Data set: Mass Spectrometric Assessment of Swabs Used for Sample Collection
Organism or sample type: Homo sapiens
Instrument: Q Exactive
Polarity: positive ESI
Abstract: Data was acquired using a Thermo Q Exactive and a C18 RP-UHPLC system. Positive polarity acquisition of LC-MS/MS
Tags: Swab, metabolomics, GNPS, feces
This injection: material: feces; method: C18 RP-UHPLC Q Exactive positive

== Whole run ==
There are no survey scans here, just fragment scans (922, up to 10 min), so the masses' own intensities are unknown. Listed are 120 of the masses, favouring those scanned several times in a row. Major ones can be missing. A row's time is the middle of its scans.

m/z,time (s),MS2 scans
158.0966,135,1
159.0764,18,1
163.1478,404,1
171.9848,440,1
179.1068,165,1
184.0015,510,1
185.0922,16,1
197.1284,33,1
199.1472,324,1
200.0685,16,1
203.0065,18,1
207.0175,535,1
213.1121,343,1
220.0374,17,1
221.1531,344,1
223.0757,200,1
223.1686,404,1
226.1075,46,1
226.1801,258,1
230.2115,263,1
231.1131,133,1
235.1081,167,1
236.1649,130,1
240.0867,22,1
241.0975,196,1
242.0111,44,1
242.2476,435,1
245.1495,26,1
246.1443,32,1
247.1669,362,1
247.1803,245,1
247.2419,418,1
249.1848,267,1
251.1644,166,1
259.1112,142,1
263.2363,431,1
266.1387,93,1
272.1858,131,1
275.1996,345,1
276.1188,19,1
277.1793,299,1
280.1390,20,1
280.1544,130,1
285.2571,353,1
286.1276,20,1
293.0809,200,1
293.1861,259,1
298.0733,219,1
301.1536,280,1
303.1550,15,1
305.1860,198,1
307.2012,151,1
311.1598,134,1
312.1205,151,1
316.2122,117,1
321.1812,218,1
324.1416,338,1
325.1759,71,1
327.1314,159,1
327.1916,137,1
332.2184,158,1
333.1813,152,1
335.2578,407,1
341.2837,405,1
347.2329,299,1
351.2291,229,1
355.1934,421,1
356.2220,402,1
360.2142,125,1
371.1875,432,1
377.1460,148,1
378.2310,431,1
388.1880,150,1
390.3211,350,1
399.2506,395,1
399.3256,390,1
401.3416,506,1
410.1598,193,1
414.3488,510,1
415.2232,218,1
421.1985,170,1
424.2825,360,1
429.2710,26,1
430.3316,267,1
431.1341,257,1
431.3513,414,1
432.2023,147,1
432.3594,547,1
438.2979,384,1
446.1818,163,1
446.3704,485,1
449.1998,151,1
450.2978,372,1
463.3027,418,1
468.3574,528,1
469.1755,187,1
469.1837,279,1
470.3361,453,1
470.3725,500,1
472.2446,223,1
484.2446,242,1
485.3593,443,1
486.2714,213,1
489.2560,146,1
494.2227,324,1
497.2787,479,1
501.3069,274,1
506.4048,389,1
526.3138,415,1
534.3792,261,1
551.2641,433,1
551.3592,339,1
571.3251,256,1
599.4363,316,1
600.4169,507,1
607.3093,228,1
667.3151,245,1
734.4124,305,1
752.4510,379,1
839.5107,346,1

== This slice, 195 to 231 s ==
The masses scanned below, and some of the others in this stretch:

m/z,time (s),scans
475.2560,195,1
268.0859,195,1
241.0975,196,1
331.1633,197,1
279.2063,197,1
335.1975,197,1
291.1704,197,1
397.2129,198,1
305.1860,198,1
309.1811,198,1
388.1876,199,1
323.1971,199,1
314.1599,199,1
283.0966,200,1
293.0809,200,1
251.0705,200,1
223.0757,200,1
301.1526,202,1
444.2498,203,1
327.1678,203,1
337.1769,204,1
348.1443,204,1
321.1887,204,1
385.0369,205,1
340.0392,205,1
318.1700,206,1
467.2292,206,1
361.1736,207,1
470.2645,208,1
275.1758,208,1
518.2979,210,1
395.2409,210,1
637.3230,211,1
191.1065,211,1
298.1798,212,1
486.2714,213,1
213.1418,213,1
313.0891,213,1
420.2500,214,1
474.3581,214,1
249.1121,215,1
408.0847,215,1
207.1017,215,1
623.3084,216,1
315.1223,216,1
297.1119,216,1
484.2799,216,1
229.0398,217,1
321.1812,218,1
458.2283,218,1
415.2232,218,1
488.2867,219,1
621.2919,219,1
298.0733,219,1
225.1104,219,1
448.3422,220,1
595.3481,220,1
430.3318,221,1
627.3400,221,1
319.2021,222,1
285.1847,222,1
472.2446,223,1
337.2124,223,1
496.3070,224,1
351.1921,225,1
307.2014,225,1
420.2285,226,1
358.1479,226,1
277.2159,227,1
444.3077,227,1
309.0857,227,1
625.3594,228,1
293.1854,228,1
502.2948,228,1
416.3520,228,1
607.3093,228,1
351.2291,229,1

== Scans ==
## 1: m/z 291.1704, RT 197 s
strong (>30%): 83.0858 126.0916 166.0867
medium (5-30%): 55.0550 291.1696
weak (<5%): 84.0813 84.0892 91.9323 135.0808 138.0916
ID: Tentative composition C16H23N2O3+. Estimated probability 0.68.
Peaks:
291.1696 C16H23N2O3+ precursor
166.0867 C9H12NO2+
138.0916 C8H12NO+
126.0916 C7H12NO+
83.0858 C6H11+
55.0550 C4H7+

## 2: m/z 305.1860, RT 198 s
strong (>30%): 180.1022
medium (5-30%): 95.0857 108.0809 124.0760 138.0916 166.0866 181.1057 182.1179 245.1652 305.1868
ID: Ion formula C17H25N2O3+; adduct and structure open. Estimated probability 0.98.
Peaks:
305.1868 C17H25N2O3+ precursor
245.1652 C15H21N2O+
182.1179 C10H16NO2+
180.1022 C10H14NO2+
166.0866 C9H12NO2+
138.0916 C8H12NO+
124.0760 C7H10NO+
108.0809 C7H10N+
95.0857 C7H11+

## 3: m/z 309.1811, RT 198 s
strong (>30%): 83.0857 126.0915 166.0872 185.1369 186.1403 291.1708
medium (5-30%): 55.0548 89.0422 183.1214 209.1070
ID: Formula C16H24N2O4 ([M+H]+), rings plus double bonds: 6. No structure assigned.
Peaks:
291.1708 C16H23N2O3+
209.1070 C14H13N2+
186.1403 C14H18+•
166.0872 C9H12NO2+
126.0915 C7H12NO+
83.0857 C6H11+
55.0548 C4H7+

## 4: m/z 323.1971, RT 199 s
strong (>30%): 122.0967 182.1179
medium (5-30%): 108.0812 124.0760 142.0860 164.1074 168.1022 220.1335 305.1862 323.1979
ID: Tentative composition C17H27N2O4+. Estimated probability 0.66.
Peaks:
323.1979 C17H27N2O4+ precursor
305.1862 C17H25N2O3+
220.1335 C13H18NO2+
182.1179 C10H16NO2+
168.1022 C9H14NO2+
164.1074 C10H14NO+
142.0860 C7H12NO2+
124.0760 C7H10NO+
122.0967 C8H12N+
108.0812 C7H10N+

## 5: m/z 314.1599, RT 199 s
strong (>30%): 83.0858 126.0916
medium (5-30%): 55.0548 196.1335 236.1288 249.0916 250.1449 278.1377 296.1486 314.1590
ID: Ion formula C15H24NO6+; adduct and structure open. Estimated probability 0.97. Likely class: Carboxylic acids and derivatives.
Peaks:
314.1590 C15H24NO6+ precursor
296.1486 C15H22NO5+
250.1449 C14H20NO3+
236.1288 C13H18NO3+
196.1335 C11H18NO2+
126.0916 C7H12NO+
83.0858 C6H11+
55.0548 C4H7+

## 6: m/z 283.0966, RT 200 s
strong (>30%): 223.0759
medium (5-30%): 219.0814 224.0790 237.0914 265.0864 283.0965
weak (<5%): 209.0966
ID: Ion formula C17H15O4+; adduct and structure open. Estimated probability 1.00.
Peaks:
283.0965 C17H15O4+ precursor
265.0864 C17H13O3+
237.0914 C16H13O2+
223.0759 C15H11O2+
219.0814 C16H11O+

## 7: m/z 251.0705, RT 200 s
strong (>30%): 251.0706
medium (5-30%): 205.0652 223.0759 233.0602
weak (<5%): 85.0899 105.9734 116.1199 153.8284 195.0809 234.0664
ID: Ion formula C16H11O3+; adduct and structure open. Estimated probability 1.00.
Peaks:
251.0706 C16H11O3+ precursor
233.0602 C16H9O2+
223.0759 C15H11O2+
205.0652 C15H9O+
195.0809 C14H11O+

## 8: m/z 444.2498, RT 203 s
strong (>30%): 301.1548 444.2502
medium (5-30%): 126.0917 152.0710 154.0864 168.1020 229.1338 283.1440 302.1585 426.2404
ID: C24H34N3O5+; most likely C24H33N3O5 as [M+H]+. No structure assigned. Estimated probability 0.90. Likely class: Tetrapyrroles and derivatives.
Peaks:
444.2502 C24H34N3O5+ precursor
426.2404 C24H32N3O4+
301.1548 C17H21N2O3+
283.1440 C17H19N2O2+
229.1338 C14H17N2O+
168.1020 C9H14NO2+
154.0864 C8H12NO2+
152.0710 C8H10NO2+
126.0917 C7H12NO+

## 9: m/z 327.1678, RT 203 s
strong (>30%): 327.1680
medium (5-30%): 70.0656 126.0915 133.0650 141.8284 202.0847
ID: C17H24N2NaO3+; most likely C17H24N2O3 as [M+Na]+. No structure assigned. Estimated probability 0.77.
Peaks:
327.1680 C17H24N2NaO3+ precursor
202.0847 C10H13NNaO2+
133.0650 C9H9O+
126.0915 C7H12NO+
70.0656 C4H8N+
Possible structures for C17H24N2O3 [M+Na]+ (probability):
Carperidine, CCOC(=O)C1(c2ccccc2)CCN(CCC(N)=O)CC1 (10%)
other (90%)

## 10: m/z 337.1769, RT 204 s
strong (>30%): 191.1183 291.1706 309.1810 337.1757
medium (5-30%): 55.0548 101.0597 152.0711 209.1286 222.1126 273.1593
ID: Losses from the precursor: C6H10O4 to 191.1183. Candidate ion formulas, none certain: C17H25N2O5+ 0.80. The first would be C17H24N2O5 as [M+H]+. Assuming C17H25N2O5+: peaks explained: 309.1810 C16H25N2O4+, 291.1706 C16H23N2O3+, 273.1593 C16H21N2O2+, 222.1126 C12H16NO3+, 209.1286 C11H17N2O2+, 191.1183 C11H15N2O+, 152.0711 C8H10NO2+, 101.0597 C5H9O2+, 55.0548 C4H7+.

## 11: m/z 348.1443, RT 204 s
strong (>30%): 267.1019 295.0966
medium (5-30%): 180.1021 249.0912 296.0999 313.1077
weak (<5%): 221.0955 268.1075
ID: Ion formula C18H22NO6+; adduct and structure open. Estimated probability 0.99.
Peaks:
313.1077 C18H17O5+
295.0966 C18H15O4+
267.1019 C17H15O3+
249.0912 C17H13O2+
180.1021 C10H14NO2+

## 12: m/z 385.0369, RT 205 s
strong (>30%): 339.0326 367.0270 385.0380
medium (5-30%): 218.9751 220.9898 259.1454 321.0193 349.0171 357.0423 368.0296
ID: Losses from the precursor: H2O to 367.0270, CO to 357.0423, 2 H2O to 349.0171, CH2O2 to 339.0326. Candidate ion formulas, none certain: C10H13N2O14+ 0.72; C11H17N2O9S2+ 0.21. The first would be C10H12N2O14 as [M+H]+. Assuming C10H13N2O14+: assigned ions: 367.0270 C10H11N2O13+, 357.0423 C9H13N2O13+, 349.0171 C10H9N2O12+, 339.0326 C9H11N2O12+, 321.0193 C9H9N2O11+.

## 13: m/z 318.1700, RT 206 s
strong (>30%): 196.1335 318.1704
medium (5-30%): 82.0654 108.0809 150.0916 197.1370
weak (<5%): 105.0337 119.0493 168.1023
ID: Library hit: cocaethylene; C18H23NO4; [M+H]+; CCOC(=O)C1C(OC(=O)c2ccccc2)CC2CCC1N2C. (Benzenoids / Benzene and substituted derivatives).
Peaks:
318.1704 C18H24NO4+ precursor
196.1335 C11H18NO2+
168.1023 C9H14NO2+
150.0916 C9H12NO+
119.0493 C8H7O+
108.0809 C7H10N+
105.0337 C7H5O+ benzoyl
82.0654 C5H8N+

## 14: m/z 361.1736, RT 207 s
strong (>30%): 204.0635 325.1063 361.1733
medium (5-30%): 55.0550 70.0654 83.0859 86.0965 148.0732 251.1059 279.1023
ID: By mass alone: 86.0965 C5H12N+, 83.0859 C6H11+, 70.0654 C4H8N+, 55.0550 C4H7+. Commonly read as 86.0965 (leucine or isoleucine immonium), 70.0654 (proline immonium), though other structures fit.

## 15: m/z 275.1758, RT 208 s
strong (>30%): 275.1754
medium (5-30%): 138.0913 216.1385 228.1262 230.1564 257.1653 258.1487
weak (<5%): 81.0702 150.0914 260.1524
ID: Ion formula C16H23N2O2+; adduct and structure open. Estimated probability 0.99.
Peaks:
275.1754 C16H23N2O2+ precursor
260.1524 C15H20N2O2+•
258.1487 C16H20NO2+
257.1653 C16H21N2O+
228.1262 C14H16N2O+•
216.1385 C14H18NO+
150.0914 C9H12NO+
138.0913 C8H12NO+
81.0702 C6H9+

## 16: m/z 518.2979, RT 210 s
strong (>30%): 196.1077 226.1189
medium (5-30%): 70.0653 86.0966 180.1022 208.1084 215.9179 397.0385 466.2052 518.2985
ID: By mass alone: 86.0966 C5H12N+, 70.0653 C4H8N+.

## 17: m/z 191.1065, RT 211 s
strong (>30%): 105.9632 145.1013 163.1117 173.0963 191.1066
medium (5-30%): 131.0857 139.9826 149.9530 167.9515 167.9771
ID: Ion formula C12H15O2+; adduct and structure open. Estimated probability 1.00.
Peaks:
191.1066 C12H15O2+ precursor
173.0963 C12H13O+
163.1117 C11H15O+
145.1013 C11H13+
131.0857 C10H11+

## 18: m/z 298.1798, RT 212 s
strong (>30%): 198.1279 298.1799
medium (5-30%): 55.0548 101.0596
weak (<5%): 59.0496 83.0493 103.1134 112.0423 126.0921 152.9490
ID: Ion formula C19H24NO2+; adduct and structure open. Estimated probability 0.99.
Peaks:
298.1799 C19H24NO2+ precursor
198.1279 C14H16N+
101.0596 C5H9O2+
83.0493 C5H7O+
55.0548 C4H7+

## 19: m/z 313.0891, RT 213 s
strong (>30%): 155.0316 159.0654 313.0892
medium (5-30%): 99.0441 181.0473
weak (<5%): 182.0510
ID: C12H18NaO8+; most likely C12H18O8 as [M+Na]+. No structure assigned. Estimated probability 0.99.
Peaks:
313.0892 C12H18NaO8+ precursor
181.0473 C7H10NaO4+
159.0654 C7H11O4+
155.0316 C5H8NaO4+
99.0441 C5H7O2+
Possible structures for C12H18O8 [M+Na]+ (probability):
COC(=O)CCC(=O)OCCOC(=O)CCC(=O)OC (17%)
2-(2-acetyloxypropanoyloxy)ethyl 2-acetyloxypropanoate, CC(=O)OC(C)C(=O)OCCOC(=O)C(C)OC(C)=O (11%)
2,3-diacetyloxypropyl 2-acetyloxypropanoate, CC(=O)OCC(COC(=O)C(C)OC(C)=O)OC(C)=O (10%)
2-(3-acetyloxypropanoyloxy)ethyl 3-acetyloxypropanoate, CC(=O)OCCC(=O)OCCOC(=O)CCOC(C)=O (9%)
other (53%)

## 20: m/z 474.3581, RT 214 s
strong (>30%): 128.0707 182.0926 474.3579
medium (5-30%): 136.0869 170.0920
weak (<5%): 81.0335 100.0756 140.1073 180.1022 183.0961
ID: By mass alone: 170.0920 C7H12N3O2+, 136.0869 C7H10N3+, 128.0707 C6H10NO2+, 100.0756 C5H10NO+.

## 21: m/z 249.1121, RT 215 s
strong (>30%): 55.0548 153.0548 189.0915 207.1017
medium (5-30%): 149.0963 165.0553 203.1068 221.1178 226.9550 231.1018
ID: Ion formula C14H17O4+; adduct and structure open. Estimated probability 1.00.
Peaks:
231.1018 C14H15O3+
221.1178 C13H17O3+
207.1017 C12H15O3+
203.1068 C13H15O2+
189.0915 C12H13O2+
165.0553 C9H9O3+
153.0548 C8H9O3+
149.0963 C10H13O+
55.0548 C4H7+

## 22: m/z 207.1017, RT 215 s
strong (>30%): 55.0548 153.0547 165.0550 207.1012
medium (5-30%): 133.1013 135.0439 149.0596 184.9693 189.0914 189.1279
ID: Ion formula C12H15O3+; adduct and structure open. Estimated probability 0.99.
Peaks:
207.1012 C12H15O3+ precursor
189.0914 C12H13O2+
165.0550 C9H9O3+
153.0547 C8H9O3+
149.0596 C9H9O2+
135.0439 C8H7O2+
133.1013 C10H13+
55.0548 C4H7+

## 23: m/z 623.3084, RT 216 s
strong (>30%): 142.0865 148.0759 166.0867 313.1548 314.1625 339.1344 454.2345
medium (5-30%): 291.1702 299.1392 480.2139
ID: C33H43N4O8+; most likely C33H42N4O8 as [M+H]+. No structure assigned. Estimated probability 0.95. Likely class: Tetrapyrroles and derivatives.
Peaks:
480.2139 C26H30N3O6+
454.2345 C25H32N3O5+
339.1344 C19H19N2O4+
314.1625 C18H22N2O3+•
313.1548 C18H21N2O3+
299.1392 C17H19N2O3+
291.1702 C16H23N2O3+
166.0867 C9H12NO2+
148.0759 C9H10NO+
142.0865 C7H12NO2+

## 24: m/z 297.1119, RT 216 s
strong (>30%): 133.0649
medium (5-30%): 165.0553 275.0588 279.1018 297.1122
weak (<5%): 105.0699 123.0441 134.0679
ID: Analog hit: Enterolactone | O=C1OCC(Cc2cccc(O)c2)C1Cc1cccc(O)c1 | [M+H-H2O]+ | delta +15.9949 | +O. Ion formula C18H17O4+. Suggests an extra oxygen (hydroxylated or oxidized form). Treat the relationship as a lead only.
Peaks:
297.1122 C18H17O4+ precursor
279.1018 C18H15O3+
165.0553 C9H9O3+
133.0649 C9H9O+
123.0441 C7H7O2+
105.0699 C8H9+

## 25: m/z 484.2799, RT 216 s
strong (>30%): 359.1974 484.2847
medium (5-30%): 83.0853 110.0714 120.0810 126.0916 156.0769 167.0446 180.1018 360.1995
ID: By mass alone: 156.0769 C6H10N3O2+, 126.0916 C7H12NO+, 120.0810 C8H10N+, 110.0714 C5H8N3+, 83.0853 C6H11+.

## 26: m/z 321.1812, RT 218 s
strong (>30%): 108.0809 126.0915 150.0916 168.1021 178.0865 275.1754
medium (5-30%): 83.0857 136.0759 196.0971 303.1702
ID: C17H25N2O4+; most likely C17H24N2O4 as [M+H]+. No structure assigned. Estimated probability 0.92.
Peaks:
303.1702 C17H23N2O3+
275.1754 C16H23N2O2+
196.0971 C10H14NO3+
178.0865 C10H12NO2+
168.1021 C9H14NO2+
150.0916 C9H12NO+
136.0759 C8H10NO+
126.0915 C7H12NO+
108.0809 C7H10N+
83.0857 C6H11+

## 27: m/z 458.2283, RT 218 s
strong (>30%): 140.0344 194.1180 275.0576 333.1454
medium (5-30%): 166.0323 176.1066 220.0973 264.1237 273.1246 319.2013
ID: Tentative composition C24H32N3O6+. Estimated probability 0.58.
Peaks:
333.1454 C17H21N2O5+
319.2013 C18H27N2O3+
273.1246 C15H17N2O3+
264.1237 C14H18NO4+
220.0973 C12H14NO3+
194.1180 C11H16NO2+
176.1066 C11H14NO+
140.0344 C6H6NO3+

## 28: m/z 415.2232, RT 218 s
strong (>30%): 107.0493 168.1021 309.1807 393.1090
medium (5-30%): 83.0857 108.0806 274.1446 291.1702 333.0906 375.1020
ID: Tentative composition C23H31N2O5+. Estimated probability 0.55.
Peaks:
309.1807 C16H25N2O4+
291.1702 C16H23N2O3+
274.1446 C16H20NO3+
168.1021 C9H14NO2+
108.0806 C7H10N+
107.0493 C7H7O+
83.0857 C6H11+

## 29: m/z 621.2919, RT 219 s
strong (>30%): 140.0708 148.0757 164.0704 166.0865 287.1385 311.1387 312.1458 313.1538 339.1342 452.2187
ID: C33H41N4O8+; most likely C33H40N4O8 as [M+H]+. No structure assigned. Estimated probability 0.97. Likely class: Tetrapyrroles and derivatives.
Peaks:
452.2187 C25H30N3O5+
339.1342 C19H19N2O4+
313.1538 C18H21N2O3+
312.1458 C15H22NO6+
311.1387 C18H19N2O3+
287.1385 C16H19N2O3+
166.0865 C9H12NO2+
164.0704 C9H10NO2+
148.0757 C9H10NO+
140.0708 C7H10NO2+

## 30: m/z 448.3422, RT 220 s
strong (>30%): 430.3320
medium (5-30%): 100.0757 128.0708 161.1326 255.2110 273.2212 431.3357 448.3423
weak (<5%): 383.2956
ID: Ion formula C27H46NO4+; adduct and structure open. Estimated probability 1.00. Likely class: Steroids and steroid derivatives.
Peaks:
448.3423 C27H46NO4+ precursor
430.3320 C27H44NO3+
273.2212 C19H29O+
255.2110 C19H27+
161.1326 C12H17+
128.0708 C6H10NO2+
100.0757 C5H10NO+

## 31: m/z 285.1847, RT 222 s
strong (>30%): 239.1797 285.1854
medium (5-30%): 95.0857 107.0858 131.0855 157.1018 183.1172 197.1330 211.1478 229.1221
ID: Ion formula C19H25O2+; adduct and structure open. Estimated probability 1.00.
Peaks:
285.1854 C19H25O2+ precursor
239.1797 C18H23+
229.1221 C15H17O2+
211.1478 C16H19+
197.1330 C15H17+
183.1172 C14H15+
157.1018 C12H13+
131.0855 C10H11+
107.0858 C8H11+
95.0857 C7H11+

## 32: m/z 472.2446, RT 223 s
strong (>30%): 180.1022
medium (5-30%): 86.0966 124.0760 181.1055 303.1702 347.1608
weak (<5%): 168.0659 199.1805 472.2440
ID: Candidate ion formulas, none certain: C25H34N3O6+ 0.55. The first would be C25H33N3O6 as [M+H]+. Assuming C25H34N3O6+: fragments: 347.1608 C18H23N2O5+, 303.1702 C17H23N2O3+, 180.1022 C10H14NO2+, 168.0659 C8H10NO3+, 124.0760 C7H10NO+, 86.0966 C5H12N+.

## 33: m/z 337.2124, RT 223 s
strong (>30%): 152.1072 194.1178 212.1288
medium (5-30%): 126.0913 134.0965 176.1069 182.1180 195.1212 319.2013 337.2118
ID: C18H29N2O4+ fits the precursor's mass; [M+H]+ of C18H28N2O4. Structure not assigned.
Peaks:
337.2118 C18H29N2O4+ precursor
319.2013 C18H27N2O3+
212.1288 C11H18NO3+
194.1178 C11H16NO2+
182.1180 C10H16NO2+
176.1069 C11H14NO+
152.1072 C9H14NO+
134.0965 C9H12N+
126.0913 C7H12NO+

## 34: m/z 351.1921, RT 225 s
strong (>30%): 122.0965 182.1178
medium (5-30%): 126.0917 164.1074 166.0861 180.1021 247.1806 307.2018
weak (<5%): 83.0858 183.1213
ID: Tentative composition C18H27N2O5+. Estimated probability 0.83.
Peaks:
307.2018 C17H27N2O3+
247.1806 C15H23N2O+
182.1178 C10H16NO2+
180.1021 C10H14NO2+
166.0861 C9H12NO2+
164.1074 C10H14NO+
126.0917 C7H12NO+
122.0965 C8H12N+
83.0858 C6H11+

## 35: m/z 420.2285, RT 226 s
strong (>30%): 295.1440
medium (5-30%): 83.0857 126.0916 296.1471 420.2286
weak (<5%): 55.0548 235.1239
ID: C25H30N3O3+; most likely C25H29N3O3 as [M+H]+. No structure assigned. Estimated probability 0.70.
Peaks:
420.2286 C25H30N3O3+ precursor
295.1440 C18H19N2O2+
126.0916 C7H12NO+
83.0857 C6H11+

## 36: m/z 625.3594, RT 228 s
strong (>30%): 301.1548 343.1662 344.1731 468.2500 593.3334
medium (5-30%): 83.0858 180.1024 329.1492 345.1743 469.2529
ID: C34H49N4O7+; most likely C34H48N4O7 as [M+H]+. No structure assigned. Estimated probability 0.98. Likely class: Tetrapyrroles and derivatives.
Peaks:
593.3334 C33H45N4O6+
468.2500 C26H34N3O5+
344.1731 C19H24N2O4+•
343.1662 C19H23N2O4+
329.1492 C18H21N2O4+
301.1548 C17H21N2O3+
180.1024 C10H14NO2+
83.0858 C6H11+

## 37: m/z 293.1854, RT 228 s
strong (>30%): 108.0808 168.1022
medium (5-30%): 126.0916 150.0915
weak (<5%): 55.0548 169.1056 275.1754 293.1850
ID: Ion formula C16H25N2O3+; adduct and structure open. Estimated probability 0.98.
Peaks:
293.1850 C16H25N2O3+ precursor
168.1022 C9H14NO2+
150.0915 C9H12NO+
126.0916 C7H12NO+
108.0808 C7H10N+

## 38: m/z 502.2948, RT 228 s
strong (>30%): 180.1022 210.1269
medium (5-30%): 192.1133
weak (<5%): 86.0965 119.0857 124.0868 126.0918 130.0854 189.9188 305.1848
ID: Candidate ion formulas, none certain: C24H44N3O6S+ 0.13.

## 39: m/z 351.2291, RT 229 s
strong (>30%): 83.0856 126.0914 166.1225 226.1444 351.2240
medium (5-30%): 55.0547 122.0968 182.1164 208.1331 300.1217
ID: By mass alone: 126.0914 C7H12NO+, 122.0968 C8H12N+, 83.0856 C6H11+, 55.0547 C4H7+. Candidate ion formulas, none certain: C19H31N2O4+ 0.24.

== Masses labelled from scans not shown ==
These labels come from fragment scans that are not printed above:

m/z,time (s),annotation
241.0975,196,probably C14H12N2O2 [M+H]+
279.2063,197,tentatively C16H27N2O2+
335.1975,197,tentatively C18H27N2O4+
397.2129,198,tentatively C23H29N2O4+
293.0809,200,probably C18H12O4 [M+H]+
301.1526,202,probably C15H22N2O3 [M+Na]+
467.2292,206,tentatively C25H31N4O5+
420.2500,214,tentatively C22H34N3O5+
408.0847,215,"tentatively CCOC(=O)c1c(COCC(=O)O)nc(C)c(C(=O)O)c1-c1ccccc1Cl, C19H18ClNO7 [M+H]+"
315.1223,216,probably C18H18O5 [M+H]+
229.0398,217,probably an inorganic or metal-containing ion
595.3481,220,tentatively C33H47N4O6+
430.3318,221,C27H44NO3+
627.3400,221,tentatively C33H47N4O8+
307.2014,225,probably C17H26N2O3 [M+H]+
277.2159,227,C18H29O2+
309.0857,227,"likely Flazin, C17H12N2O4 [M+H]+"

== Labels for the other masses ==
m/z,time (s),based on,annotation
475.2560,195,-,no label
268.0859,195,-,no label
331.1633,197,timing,probably [M+Na]+ of the molecule that gives 309.1811 (C16H24N2O4)
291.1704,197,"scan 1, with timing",probably [M+H-H2O]+ of the molecule that gives 309.1811 (C16H24N2O4)
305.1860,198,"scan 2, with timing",probably [M+H]+ of the molecule that gives 327.1678 (C17H24N2O3)
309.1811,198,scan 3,probably C16H24N2O4 [M+H]+
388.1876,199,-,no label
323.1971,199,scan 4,tentatively C17H27N2O4+
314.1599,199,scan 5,C15H24NO6+
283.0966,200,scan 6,C17H15O4+
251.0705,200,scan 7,C16H11O3+
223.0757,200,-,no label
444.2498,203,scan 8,probably C24H33N3O5 [M+H]+
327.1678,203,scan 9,probably C17H24N2O3 [M+Na]+
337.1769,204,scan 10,no label
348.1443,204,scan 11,C18H22NO6+
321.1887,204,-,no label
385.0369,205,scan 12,no label
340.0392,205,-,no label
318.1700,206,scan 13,"putatively cocaethylene, C18H23NO4 [M+H]+"
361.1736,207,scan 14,no label
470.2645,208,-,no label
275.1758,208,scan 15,C16H23N2O2+
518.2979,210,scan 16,no label
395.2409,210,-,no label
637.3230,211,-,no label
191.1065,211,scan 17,C12H15O2+
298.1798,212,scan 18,C19H24NO2+
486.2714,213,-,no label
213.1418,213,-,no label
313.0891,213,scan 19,probably C12H18O8 [M+Na]+
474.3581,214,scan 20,no label
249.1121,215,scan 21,C14H17O4+
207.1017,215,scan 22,C12H15O3+
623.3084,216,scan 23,probably C33H42N4O8 [M+H]+
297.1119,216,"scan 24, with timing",probably [M+H-H2O]+ of the molecule that gives 315.1223 (C18H18O5)
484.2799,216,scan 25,no label
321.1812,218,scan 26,probably C17H24N2O4 [M+H]+
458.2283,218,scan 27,tentatively C24H32N3O6+
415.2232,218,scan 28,tentatively C23H31N2O5+
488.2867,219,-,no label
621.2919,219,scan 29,probably C33H40N4O8 [M+H]+
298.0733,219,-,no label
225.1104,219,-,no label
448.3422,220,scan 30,C27H46NO4+
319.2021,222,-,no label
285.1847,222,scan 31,C19H25O2+
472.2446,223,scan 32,no label
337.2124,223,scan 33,probably C18H28N2O4 [M+H]+
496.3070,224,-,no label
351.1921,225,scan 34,tentatively C18H27N2O5+
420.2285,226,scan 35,probably C25H29N3O3 [M+H]+
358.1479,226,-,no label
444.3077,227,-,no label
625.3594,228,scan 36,probably C34H48N4O7 [M+H]+
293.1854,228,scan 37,C16H25N2O3+
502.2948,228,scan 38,no label
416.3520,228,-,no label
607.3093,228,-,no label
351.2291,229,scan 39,no label

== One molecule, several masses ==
- At 198 s, 3 masses probably come from one molecule, C16H24N2O4: 309.1811 [M+H]+, 331.1633 [M+Na]+ and 291.1704 [M+H-H2O]+.
- At 203 s, 2 masses probably come from one molecule, C17H24N2O3: 327.1678 [M+Na]+ and 305.1860 [M+H]+.
- At 216 s, 2 masses probably come from one molecule, C18H18O5: 315.1223 [M+H]+ and 297.1119 [M+H-H2O]+.